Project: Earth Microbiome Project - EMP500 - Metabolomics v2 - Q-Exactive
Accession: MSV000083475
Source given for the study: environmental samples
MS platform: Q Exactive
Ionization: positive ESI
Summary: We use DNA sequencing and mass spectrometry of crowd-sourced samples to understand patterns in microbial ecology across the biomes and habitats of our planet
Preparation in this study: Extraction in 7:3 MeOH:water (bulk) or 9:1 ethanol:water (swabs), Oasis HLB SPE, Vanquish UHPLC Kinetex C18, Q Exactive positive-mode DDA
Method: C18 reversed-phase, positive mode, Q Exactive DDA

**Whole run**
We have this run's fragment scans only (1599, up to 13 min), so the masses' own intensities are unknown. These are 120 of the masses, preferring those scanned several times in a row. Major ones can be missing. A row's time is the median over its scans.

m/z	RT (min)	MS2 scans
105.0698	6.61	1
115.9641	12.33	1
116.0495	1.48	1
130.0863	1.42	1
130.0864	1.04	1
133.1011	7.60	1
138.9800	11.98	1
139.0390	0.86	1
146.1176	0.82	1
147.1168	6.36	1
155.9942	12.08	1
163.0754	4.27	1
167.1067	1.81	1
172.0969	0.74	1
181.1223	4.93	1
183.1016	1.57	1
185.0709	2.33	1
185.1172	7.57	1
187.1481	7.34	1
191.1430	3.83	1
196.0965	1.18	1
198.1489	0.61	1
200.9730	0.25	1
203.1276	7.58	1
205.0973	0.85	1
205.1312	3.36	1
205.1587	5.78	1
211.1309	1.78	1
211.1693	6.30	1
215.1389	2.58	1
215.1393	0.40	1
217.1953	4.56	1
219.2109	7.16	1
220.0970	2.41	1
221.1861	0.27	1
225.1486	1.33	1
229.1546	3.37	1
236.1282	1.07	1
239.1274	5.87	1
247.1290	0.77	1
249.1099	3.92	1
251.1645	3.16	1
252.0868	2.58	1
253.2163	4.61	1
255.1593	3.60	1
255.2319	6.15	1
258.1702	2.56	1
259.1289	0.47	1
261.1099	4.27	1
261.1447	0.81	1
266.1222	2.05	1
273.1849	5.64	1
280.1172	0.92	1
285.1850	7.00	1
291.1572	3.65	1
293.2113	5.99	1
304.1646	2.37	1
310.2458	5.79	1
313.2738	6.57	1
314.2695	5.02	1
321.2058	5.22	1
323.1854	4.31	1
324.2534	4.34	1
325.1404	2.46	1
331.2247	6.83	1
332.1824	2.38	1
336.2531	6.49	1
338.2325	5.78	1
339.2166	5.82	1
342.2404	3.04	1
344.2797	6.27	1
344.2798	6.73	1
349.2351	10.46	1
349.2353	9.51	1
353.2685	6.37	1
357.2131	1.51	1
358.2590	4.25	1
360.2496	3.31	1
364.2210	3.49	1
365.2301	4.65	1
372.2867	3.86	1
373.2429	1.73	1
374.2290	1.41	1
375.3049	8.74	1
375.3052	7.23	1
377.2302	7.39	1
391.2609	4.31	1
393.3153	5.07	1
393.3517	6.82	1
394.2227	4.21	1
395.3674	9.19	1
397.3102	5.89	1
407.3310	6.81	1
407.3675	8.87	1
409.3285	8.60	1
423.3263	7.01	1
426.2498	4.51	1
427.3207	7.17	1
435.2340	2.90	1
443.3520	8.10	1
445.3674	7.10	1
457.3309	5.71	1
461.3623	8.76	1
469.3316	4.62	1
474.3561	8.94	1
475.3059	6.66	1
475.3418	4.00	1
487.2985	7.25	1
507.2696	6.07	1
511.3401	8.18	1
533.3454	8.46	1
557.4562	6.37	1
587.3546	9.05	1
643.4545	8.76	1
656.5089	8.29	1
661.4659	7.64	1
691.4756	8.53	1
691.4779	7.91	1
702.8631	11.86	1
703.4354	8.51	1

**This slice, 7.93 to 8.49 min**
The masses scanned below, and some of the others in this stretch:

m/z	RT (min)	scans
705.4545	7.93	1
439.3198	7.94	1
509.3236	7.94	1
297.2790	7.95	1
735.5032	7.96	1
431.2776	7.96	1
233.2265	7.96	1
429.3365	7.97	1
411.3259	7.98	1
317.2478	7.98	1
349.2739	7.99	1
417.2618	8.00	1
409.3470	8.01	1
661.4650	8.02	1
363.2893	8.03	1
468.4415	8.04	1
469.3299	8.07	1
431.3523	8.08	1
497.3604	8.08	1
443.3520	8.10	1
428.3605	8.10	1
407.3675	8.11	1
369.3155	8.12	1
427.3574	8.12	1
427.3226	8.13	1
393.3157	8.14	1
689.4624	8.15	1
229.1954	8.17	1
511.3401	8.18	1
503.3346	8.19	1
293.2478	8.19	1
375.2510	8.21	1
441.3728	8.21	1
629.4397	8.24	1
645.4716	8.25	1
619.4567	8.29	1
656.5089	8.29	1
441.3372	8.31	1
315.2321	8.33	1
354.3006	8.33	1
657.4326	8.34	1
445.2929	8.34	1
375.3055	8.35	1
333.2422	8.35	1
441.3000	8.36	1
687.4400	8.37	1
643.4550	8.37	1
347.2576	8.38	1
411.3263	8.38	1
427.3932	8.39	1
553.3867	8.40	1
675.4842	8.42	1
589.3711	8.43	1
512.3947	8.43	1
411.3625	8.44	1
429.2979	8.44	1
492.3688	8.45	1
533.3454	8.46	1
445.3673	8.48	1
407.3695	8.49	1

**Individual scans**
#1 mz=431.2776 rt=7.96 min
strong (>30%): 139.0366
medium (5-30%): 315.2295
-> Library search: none. Formula candidates: C24H40NaO5+, score 0.33.

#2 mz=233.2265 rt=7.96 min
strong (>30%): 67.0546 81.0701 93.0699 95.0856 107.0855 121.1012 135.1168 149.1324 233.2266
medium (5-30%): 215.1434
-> Composition C17H29+; not identified further. (p = 1.00).
Structure candidates for C17H30O [M+H-H2O]+, most likely first:
heptadeca-7,9,12-trien-6-ol, CCCCC=CCC=CC=CC(O)CCCCC, p=0.11
C=CCCCCCC(O)C=CC=CCCCCC (in silico), p=0.04
none of these, p=0.85
Peaks:
67.0546 C5H7+ loss of C12H22
81.0701 C6H9+ loss of C11H20
93.0699 C7H9+ loss of C10H20
95.0856 C7H11+ loss of C10H18
107.0855 C8H11+ loss of C9H18
149.1324 C11H17+ loss of C6H12
233.2266 C17H29+ (precursor)

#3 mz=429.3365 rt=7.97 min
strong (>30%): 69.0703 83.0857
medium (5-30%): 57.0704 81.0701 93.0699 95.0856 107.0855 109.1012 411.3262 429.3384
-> Tentative: Ergosterol peroxide (C28H44O3, [M+H]+), CC(C)C(C)C=CC(C)C1CCC2C1(C)CCC1C23C=CC2(CC(O)CCC12C)OO3, or a close isomer. Belongs to Lipids and lipid-like molecules / Steroids and steroid derivatives.
Peaks:
57.0704 C4H9+
69.0703 C5H9+
81.0701 C6H9+
83.0857 C6H11+
93.0699 C7H9+
95.0856 C7H11+
107.0855 C8H11+
109.1012 C8H13+
411.3262 C28H43O2+ loss of H2O
429.3384 C28H45O3+ (precursor)

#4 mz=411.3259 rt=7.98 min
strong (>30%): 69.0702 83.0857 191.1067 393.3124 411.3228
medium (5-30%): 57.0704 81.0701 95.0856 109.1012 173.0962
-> Elutes with scan 3, and the two masses fit one molecule, C28H44O3, as [M+H]+ there and [M+H-H2O]+ here. From this scan alone: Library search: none. Formula: undetermined. Fragments with one fitting formula: 109.1012 C8H13+, 95.0856 C7H11+, 83.0857 C6H11+, 81.0701 C6H9+, 69.0702 C5H9+, 57.0704 C4H9+.

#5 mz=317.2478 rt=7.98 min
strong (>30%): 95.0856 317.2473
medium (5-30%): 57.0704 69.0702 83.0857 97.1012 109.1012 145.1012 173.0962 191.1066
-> Composition C21H33O2+; not identified further. (p = 0.99).
Peaks:
57.0704 C4H9+
69.0702 C5H9+
83.0857 C6H11+
95.0856 C7H11+
97.1012 C7H13+
109.1012 C8H13+
173.0962 C12H13O+ loss of C9H20O
191.1066 C12H15O2+ loss of C9H18
317.2473 C21H33O2+ (precursor)

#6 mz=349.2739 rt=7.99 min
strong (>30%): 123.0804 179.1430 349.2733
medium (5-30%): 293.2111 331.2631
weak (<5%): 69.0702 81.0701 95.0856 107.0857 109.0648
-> C22H37O3+; most likely C22H36O3 as [M+H]+. No structure assigned. (p = 0.77).
Structure candidates for C22H36O3 [M+H]+, most likely first:
12,15-Epoxy-13,14-dimethyleicosa-10,12,14-trienoic acid, CCCCCc1oc(C=CCCCCCCCCC(=O)O)c(C)c1C, p=0.38
none of these, p=0.62
Peaks:
69.0702 C5H9+
81.0701 C6H9+
95.0856 C7H11+
107.0857 C8H11+
109.0648 C7H9O+
123.0804 C8H11O+
179.1430 C12H19O+ loss of C10H18O2
293.2111 C18H29O3+ loss of C4H8
331.2631 C22H35O2+ loss of H2O
349.2733 C22H37O3+ (precursor)

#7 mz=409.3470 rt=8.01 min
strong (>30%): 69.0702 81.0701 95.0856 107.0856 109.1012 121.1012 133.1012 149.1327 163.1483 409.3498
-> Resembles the [M+H-H2O]+ spectrum of Allobetulin (CC1(C)CCC23CCC4(C)C(CCC5C6(C)CCC(O)C(C)(C)C6CCC54C)C2C1OC3, m/z 425.3778); the precursor differs by -CH4. Ion formula C29H45O+. Treat the relationship as a lead only.
Peaks:
69.0702 C5H9+
81.0701 C6H9+
95.0856 C7H11+
107.0856 C8H11+
109.1012 C8H13+
149.1327 C11H17+
163.1483 C12H19+
409.3498 C29H45O+ (precursor)

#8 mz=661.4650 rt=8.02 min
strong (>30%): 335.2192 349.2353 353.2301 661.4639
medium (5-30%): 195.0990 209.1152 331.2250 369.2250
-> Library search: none. Formula candidates: C37H66NaO8+, score 0.37.

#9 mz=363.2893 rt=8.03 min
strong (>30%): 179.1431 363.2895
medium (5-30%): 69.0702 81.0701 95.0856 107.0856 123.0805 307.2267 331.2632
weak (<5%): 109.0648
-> Tentatively methyl 11-(3,4-dimethyl-5-pentylfuran-2-yl)undec-10-enoate, CCCCCc1oc(C=CCCCCCCCCC(=O)OC)c(C)c1C or a related isomer (C23H38O3, [M+H]+). (p = 0.56). Likely class: Fatty Acyls.
Peaks:
69.0702 C5H9+
81.0701 C6H9+
95.0856 C7H11+
107.0856 C8H11+
109.0648 C7H9O+
123.0805 C8H11O+
179.1431 C12H19O+ loss of C11H20O2
307.2267 C19H31O3+ loss of C4H8
331.2632 C22H35O2+ loss of CH4O
363.2895 C23H39O3+ (precursor)

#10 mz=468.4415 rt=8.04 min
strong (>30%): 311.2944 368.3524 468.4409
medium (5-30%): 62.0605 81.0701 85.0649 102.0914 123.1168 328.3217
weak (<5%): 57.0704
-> [M+H]+ of C29H57NO3; probably CCCCCCCCCCCCCCCCCC(=O)OCCN1C(C)(C)CC(O)CC1(C)C or a near isomer. (p = 0.72). Likely class: Fatty Acyls.
Peaks:
57.0704 C4H9+
62.0605 C2H8NO+
81.0701 C6H9+
85.0649 C5H9O+
102.0914 C5H12NO+
123.1168 C9H15+
311.2944 C20H39O2+ loss of C9H19NO
328.3217 C20H42NO2+ loss of C9H16O
368.3524 C23H46NO2+ loss of C6H12O
468.4409 C29H58NO3+ (precursor)

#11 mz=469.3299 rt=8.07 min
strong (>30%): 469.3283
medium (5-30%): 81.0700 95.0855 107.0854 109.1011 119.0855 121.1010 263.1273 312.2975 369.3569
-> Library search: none. Formula: undetermined. Fragments with one fitting formula: 119.0855 C9H11+, 109.1011 C8H13+, 107.0854 C8H11+, 95.0855 C7H11+, 81.0700 C6H9+.

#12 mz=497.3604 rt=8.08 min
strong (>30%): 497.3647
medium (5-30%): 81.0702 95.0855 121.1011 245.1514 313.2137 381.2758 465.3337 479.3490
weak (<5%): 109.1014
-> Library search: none. Formula candidates: C30H50NaO4+, score 0.58. If right, neutral C30H50O4, [M+Na]+. Under C30H50NaO4+: assigned product ions: 479.3490 C30H48NaO3+, 465.3337 C29H46NaO3+, 381.2758 C24H38NaO2+, 313.2137 C19H30NaO2+, 245.1514 C14H22NaO2+, 109.1014 C8H13+, 95.0855 C7H11+, 81.0702 C6H9+. Precursor loses H2O to 479.3490, CH4O to 465.3337.

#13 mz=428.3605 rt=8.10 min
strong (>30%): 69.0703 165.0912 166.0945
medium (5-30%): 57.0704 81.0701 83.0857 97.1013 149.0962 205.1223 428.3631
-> Tentative composition C29H47O2+. What was isolated is the M+1 isotope of that ion. (p = 0.85)

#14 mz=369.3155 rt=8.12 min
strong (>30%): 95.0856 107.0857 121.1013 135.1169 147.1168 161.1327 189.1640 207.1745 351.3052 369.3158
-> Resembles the [M+H-2H2O]+ spectrum of Protopanaxadiol (CC(C)=CCCC(C)(O)C1CCC2(C)C1C(O)CC1C3(C)CCC(O)C(C)(C)C3CCC12C, m/z 425.3778); the precursor differs by -C4H8. Ion formula C26H41O+. The formula is firmer than the structure.
Peaks:
95.0856 C7H11+
107.0857 C8H11+
161.1327 C12H17+
189.1640 C14H21+ loss of C12H20O
207.1745 C14H23O+ loss of C12H18
351.3052 C26H39+ loss of H2O
369.3158 C26H41O+ (precursor)

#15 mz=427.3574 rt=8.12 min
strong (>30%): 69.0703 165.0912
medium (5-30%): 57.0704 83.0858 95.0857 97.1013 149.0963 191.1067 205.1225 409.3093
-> C29H47O2+; most likely C29H46O2 as [M+H]+. No structure assigned. (p = 0.84). Likely class: Prenol lipids.
Structure candidates for C29H46O2 [M+H]+, most likely first:
CC(C)=CCCC(C)=CCCC(C)CCCC1(C)CCc2c(C)c(O)c(C)c(C)c2O1, p=0.49
none of these, p=0.51
Peaks:
57.0704 C4H9+
69.0703 C5H9+
83.0858 C6H11+
95.0857 C7H11+
97.1013 C7H13+
149.0963 C10H13O+
165.0912 C10H13O2+
191.1067 C12H15O2+
205.1225 C13H17O2+

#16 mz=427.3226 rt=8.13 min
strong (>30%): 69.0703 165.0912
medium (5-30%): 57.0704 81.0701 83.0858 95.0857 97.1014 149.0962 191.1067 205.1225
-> Tentative composition C28H43O3+. This scan alone may not settle the call. (p = 0.76).
Peaks:
57.0704 C4H9+
69.0703 C5H9+
81.0701 C6H9+
83.0858 C6H11+
95.0857 C7H11+
97.1014 C7H13+
149.0962 C10H13O+
165.0912 C10H13O2+
191.1067 C12H15O2+
205.1225 C13H17O2+

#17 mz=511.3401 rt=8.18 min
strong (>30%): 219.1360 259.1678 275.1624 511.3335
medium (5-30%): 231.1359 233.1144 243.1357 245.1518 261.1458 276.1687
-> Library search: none. Formula: undetermined.

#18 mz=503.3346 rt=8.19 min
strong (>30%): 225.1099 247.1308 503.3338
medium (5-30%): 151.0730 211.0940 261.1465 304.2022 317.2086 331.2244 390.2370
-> C28H48NaO6+; most likely C28H48O6 as [M+Na]+. No structure assigned. This scan alone may not settle the call. (p = 0.84).
Peaks:
151.0730 C7H12NaO2+
211.0940 C9H16NaO4+
225.1099 C10H18NaO4+
247.1308 C13H20NaO3+
261.1465 C14H22NaO3+
317.2086 C18H30NaO3+ loss of C10H18O3
331.2244 C19H32NaO3+ loss of C9H16O3
390.2370 C21H35NaO5+•
503.3338 C28H48NaO6+ (precursor)

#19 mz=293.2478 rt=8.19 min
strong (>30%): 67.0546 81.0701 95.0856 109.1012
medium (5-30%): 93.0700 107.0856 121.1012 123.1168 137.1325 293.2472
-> Tentatively the lipid FA 18:3 methyl ester (C19H32O2, [M+H]+). (p = 0.59).
Peaks:
67.0546 C5H7+
81.0701 C6H9+
93.0700 C7H9+
95.0856 C7H11+ loss of C12H22O2
107.0856 C8H11+ loss of C11H22O2
109.1012 C8H13+ loss of C11H20O2
123.1168 C9H15+ loss of C10H18O2
137.1325 C10H17+ loss of C9H16O2
293.2472 C19H33O2+ (precursor)

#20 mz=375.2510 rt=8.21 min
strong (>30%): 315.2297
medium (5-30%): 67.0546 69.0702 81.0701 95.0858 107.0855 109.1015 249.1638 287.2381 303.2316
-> Tentative composition C21H36NaO4+. (p = 0.80).
Peaks:
67.0546 C5H7+
69.0702 C5H9+
81.0701 C6H9+
95.0858 C7H11+
107.0855 C8H11+
109.1015 C8H13+
303.2316 C20H31O2+
315.2297 C19H32NaO2+ loss of C2H4O2

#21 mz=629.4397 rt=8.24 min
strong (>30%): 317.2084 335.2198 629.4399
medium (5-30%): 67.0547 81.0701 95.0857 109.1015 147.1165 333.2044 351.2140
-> C36H62NaO7+; most likely C36H62O7 as [M+Na]+. No structure assigned. (p = 0.71).
Peaks:
67.0547 C5H7+
81.0701 C6H9+
95.0857 C7H11+
109.1015 C8H13+
317.2084 C18H30NaO3+
333.2044 C18H30NaO4+
335.2198 C18H32NaO4+
351.2140 C18H32NaO5+
629.4399 C36H62NaO7+ (precursor)

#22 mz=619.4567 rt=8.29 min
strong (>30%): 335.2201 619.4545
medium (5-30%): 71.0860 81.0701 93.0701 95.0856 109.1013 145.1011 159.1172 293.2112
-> Tentative composition C37H63O7+. (p = 0.77).
Peaks:
71.0860 C5H11+
81.0701 C6H9+
93.0701 C7H9+
95.0856 C7H11+
109.1013 C8H13+
159.1172 C12H15+
293.2112 C18H29O3+
619.4545 C37H63O7+ (precursor)

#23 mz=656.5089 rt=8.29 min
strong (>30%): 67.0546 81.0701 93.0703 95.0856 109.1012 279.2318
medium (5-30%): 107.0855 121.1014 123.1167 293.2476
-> C37H70NO8+; most likely C37H66O8 as [M+NH4]+. No structure assigned. (p = 0.75).
Peaks:
67.0546 C5H7+
81.0701 C6H9+
93.0703 C7H9+
95.0856 C7H11+
107.0855 C8H11+
109.1012 C8H13+
123.1167 C9H15+
279.2318 C18H31O2+
293.2476 C19H33O2+

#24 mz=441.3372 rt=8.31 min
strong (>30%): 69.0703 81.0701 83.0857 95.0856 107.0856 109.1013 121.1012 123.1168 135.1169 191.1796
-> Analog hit: Ursolic acid | CC1CCC2(C(=O)O)CCC3(C)C(=CCC4C5(C)CCC(O)C(C)(C)C5CCC43C)C2C1C | [M+H-H2O]+ | delta +1.9793 | +O -CH2. Ion formula C29H45O3+. The link is tentative.
Peaks:
69.0703 C5H9+
81.0701 C6H9+
83.0857 C6H11+
95.0856 C7H11+
107.0856 C8H11+
109.1013 C8H13+
123.1168 C9H15+
191.1796 C14H23+

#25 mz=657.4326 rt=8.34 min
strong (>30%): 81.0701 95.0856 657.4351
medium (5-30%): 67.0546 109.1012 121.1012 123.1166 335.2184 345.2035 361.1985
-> Tentative composition C37H62NaO8+. This ion alone may not settle the call. (p = 0.58).
Peaks:
67.0546 C5H7+
81.0701 C6H9+
95.0856 C7H11+
109.1012 C8H13+
123.1166 C9H15+
335.2184 C18H32NaO4+
345.2035 C19H30NaO4+
361.1985 C19H30NaO5+
657.4351 C37H62NaO8+ (precursor)

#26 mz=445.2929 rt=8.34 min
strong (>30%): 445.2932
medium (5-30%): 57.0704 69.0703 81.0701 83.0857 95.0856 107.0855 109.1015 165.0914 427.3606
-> Tentative composition C25H42NaO5+. This ion alone may not settle the call. (p = 0.73).
Peaks:
57.0704 C4H9+
69.0703 C5H9+
81.0701 C6H9+
83.0857 C6H11+
95.0856 C7H11+
107.0855 C8H11+
109.1015 C8H13+
165.0914 C10H13O2+
445.2932 C25H42NaO5+ (precursor)

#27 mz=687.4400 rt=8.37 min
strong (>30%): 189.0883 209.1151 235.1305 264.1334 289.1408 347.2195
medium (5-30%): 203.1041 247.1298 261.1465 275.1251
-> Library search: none. Formula: undetermined.

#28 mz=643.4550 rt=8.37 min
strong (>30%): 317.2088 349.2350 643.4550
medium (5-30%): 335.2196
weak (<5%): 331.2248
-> Tentative composition C37H64NaO7+. This ion alone may not settle the call. (p = 0.72).
Peaks:
317.2088 C18H30NaO3+
331.2248 C19H32NaO3+
335.2196 C18H32NaO4+
349.2350 C19H34NaO4+
643.4550 C37H64NaO7+ (precursor)

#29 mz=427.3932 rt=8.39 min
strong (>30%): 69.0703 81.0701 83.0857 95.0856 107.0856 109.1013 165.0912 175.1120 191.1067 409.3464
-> Tentative composition C30H51O+. This scan alone may not settle the call. (p = 0.70).
Structure candidates for C30H50O [M+H]+, most likely first:
lanosterol, CC(C)=CCCC(C)C1CCC2(C)C3=C(CCC12C)C1(C)CCC(O)C(C)(C)C1CC3, p=0.11
Friedelin, CC1C(=O)CCC2C1(C)CCC1C2(C)CCC2(C)C3CC(C)(C)CCC3(C)CCC12C, p=0.09
obtusifoliol, C=C(CCC(C)C1CCC2(C)C3=C(CCC12C)C1(C)CCC(O)C(C)C1CC3)C(C)C, p=0.07
none of these, p=0.73
Peaks:
69.0703 C5H9+
81.0701 C6H9+
83.0857 C6H11+
95.0856 C7H11+
107.0856 C8H11+
109.1013 C8H13+
175.1120 C12H15O+

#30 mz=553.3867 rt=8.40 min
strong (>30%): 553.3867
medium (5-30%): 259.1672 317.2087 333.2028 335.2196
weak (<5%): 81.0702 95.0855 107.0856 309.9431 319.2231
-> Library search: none. Formula: undetermined. Fragments with one fitting formula: 107.0856 C8H11+, 95.0855 C7H11+, 81.0702 C6H9+.

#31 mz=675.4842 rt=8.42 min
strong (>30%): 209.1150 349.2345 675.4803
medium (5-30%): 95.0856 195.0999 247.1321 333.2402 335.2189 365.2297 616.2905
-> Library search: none. Formula: undetermined. Fragments with one fitting formula: 95.0856 C7H11+.

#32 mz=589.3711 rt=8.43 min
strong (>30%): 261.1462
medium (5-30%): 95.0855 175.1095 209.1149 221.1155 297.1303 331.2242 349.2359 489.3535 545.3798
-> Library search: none. Formula candidates: C32H54NaO8+, score 0.24. Fragments with one fitting formula: 95.0855 C7H11+.

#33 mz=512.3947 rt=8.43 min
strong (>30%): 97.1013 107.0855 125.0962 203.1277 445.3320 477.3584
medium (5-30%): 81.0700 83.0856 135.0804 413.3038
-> Composition C29H54NO6+; not identified further. (p = 0.93).
Peaks:
81.0700 C6H9+
83.0856 C6H11+
97.1013 C7H13+
107.0855 C8H11+
125.0962 C8H13O+
135.0804 C9H11O+
203.1277 C10H19O4+
445.3320 C28H45O4+
477.3584 C29H49O5+ loss of H2O + NH3

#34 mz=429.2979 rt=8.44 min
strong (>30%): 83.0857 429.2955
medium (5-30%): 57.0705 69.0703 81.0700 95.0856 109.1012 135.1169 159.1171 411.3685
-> Tentative composition C25H42NaO4+. (p = 0.86).
Peaks:
57.0705 C4H9+
69.0703 C5H9+
81.0700 C6H9+
83.0857 C6H11+
95.0856 C7H11+
109.1012 C8H13+
159.1171 C12H15+
429.2955 C25H42NaO4+ (precursor)

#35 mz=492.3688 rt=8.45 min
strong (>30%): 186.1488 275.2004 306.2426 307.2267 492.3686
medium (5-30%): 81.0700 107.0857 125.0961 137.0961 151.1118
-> Tentative composition C29H50NO5+. (p = 0.70).
Peaks:
81.0700 C6H9+
107.0857 C8H11+
125.0961 C8H13O+
137.0961 C9H13O+
151.1118 C10H15O+
186.1488 C10H20NO2+
275.2004 C18H27O2+
306.2426 C19H32NO2+ loss of C10H18O3
307.2267 C19H31O3+ loss of C10H19NO2
492.3686 C29H50NO5+ (precursor)

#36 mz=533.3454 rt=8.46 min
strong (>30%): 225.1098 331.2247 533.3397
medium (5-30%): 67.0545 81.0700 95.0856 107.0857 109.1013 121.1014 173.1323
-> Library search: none. Formula candidates: C29H50NaO7+, score 0.30. Fragments with one fitting formula: 173.1323 C13H17+, 109.1013 C8H13+, 107.0857 C8H11+, 95.0856 C7H11+, 81.0700 C6H9+, 67.0545 C5H7+.

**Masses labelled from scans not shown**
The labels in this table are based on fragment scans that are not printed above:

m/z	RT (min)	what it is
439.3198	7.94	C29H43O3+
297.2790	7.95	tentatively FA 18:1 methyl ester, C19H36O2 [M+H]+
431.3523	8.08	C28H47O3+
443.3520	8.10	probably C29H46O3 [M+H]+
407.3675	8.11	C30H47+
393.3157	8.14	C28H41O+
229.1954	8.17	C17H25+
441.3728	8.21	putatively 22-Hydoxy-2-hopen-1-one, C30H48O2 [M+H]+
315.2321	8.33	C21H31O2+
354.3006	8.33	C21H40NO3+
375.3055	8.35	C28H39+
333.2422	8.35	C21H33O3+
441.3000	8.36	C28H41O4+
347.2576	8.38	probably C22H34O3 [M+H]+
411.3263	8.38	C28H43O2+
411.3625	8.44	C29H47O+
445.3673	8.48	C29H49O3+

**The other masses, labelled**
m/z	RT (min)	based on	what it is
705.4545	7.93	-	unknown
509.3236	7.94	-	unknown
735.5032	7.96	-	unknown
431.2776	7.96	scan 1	unknown
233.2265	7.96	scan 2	C17H29+
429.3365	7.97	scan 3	tentatively Ergosterol peroxide or an isomer, C28H44O3 [M+H]+
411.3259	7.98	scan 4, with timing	probably [M+H-H2O]+ of the molecule that gives 429.3365 (tentatively Ergosterol peroxide or an isomer)
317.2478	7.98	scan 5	C21H33O2+
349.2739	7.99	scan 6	probably C22H36O3 [M+H]+
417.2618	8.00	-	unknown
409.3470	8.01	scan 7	C29H45O+
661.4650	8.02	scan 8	unknown
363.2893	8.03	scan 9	tentatively methyl 11-(3,4-dimethyl-5-pentylfuran-2-yl)undec-10-enoate or an isomer, C23H38O3 [M+H]+
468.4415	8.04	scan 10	likely CCCCCCCCCCCCCCCCCC(=O)OCCN1C(C)(C)CC(O)CC1(C)C or an isomer, C29H57NO3 [M+H]+, usually a lab contaminant
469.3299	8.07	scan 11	unknown
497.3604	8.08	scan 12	unknown
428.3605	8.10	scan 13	perhaps an isotope peak of C29H47O2+
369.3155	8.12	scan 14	C26H41O+
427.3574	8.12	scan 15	probably C29H46O2 [M+H]+
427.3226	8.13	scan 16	tentatively C28H43O3+
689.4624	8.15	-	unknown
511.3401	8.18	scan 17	unknown
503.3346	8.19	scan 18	probably C28H48O6 [M+Na]+
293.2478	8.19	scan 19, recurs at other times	tentatively FA 18:3 methyl ester, C19H32O2 [M+H]+ (perhaps background, or a peak's tail)
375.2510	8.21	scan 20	tentatively C21H36NaO4+
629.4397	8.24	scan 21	probably C36H62O7 [M+Na]+
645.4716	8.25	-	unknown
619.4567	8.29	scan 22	tentatively C37H63O7+
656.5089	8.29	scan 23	probably C37H66O8 [M+NH4]+
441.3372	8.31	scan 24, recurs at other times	C29H45O3+ (perhaps background, or a peak's tail)
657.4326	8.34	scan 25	tentatively C37H62NaO8+
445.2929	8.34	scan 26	tentatively C25H42NaO5+
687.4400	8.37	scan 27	unknown
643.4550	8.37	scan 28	tentatively C37H64NaO7+
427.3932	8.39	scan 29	tentatively C30H51O+
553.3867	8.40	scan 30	unknown
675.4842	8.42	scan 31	unknown
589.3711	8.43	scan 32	unknown
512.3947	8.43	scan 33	C29H54NO6+
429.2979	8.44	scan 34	tentatively C25H42NaO4+
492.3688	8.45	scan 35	tentatively C29H50NO5+
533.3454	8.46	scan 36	unknown
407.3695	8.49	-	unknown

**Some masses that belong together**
- At 7.97 min, 2 masses probably come from one molecule, tentatively Ergosterol peroxide or an isomer (C28H44O3): 429.3365 [M+H]+ and 411.3259 [M+H-H2O]+.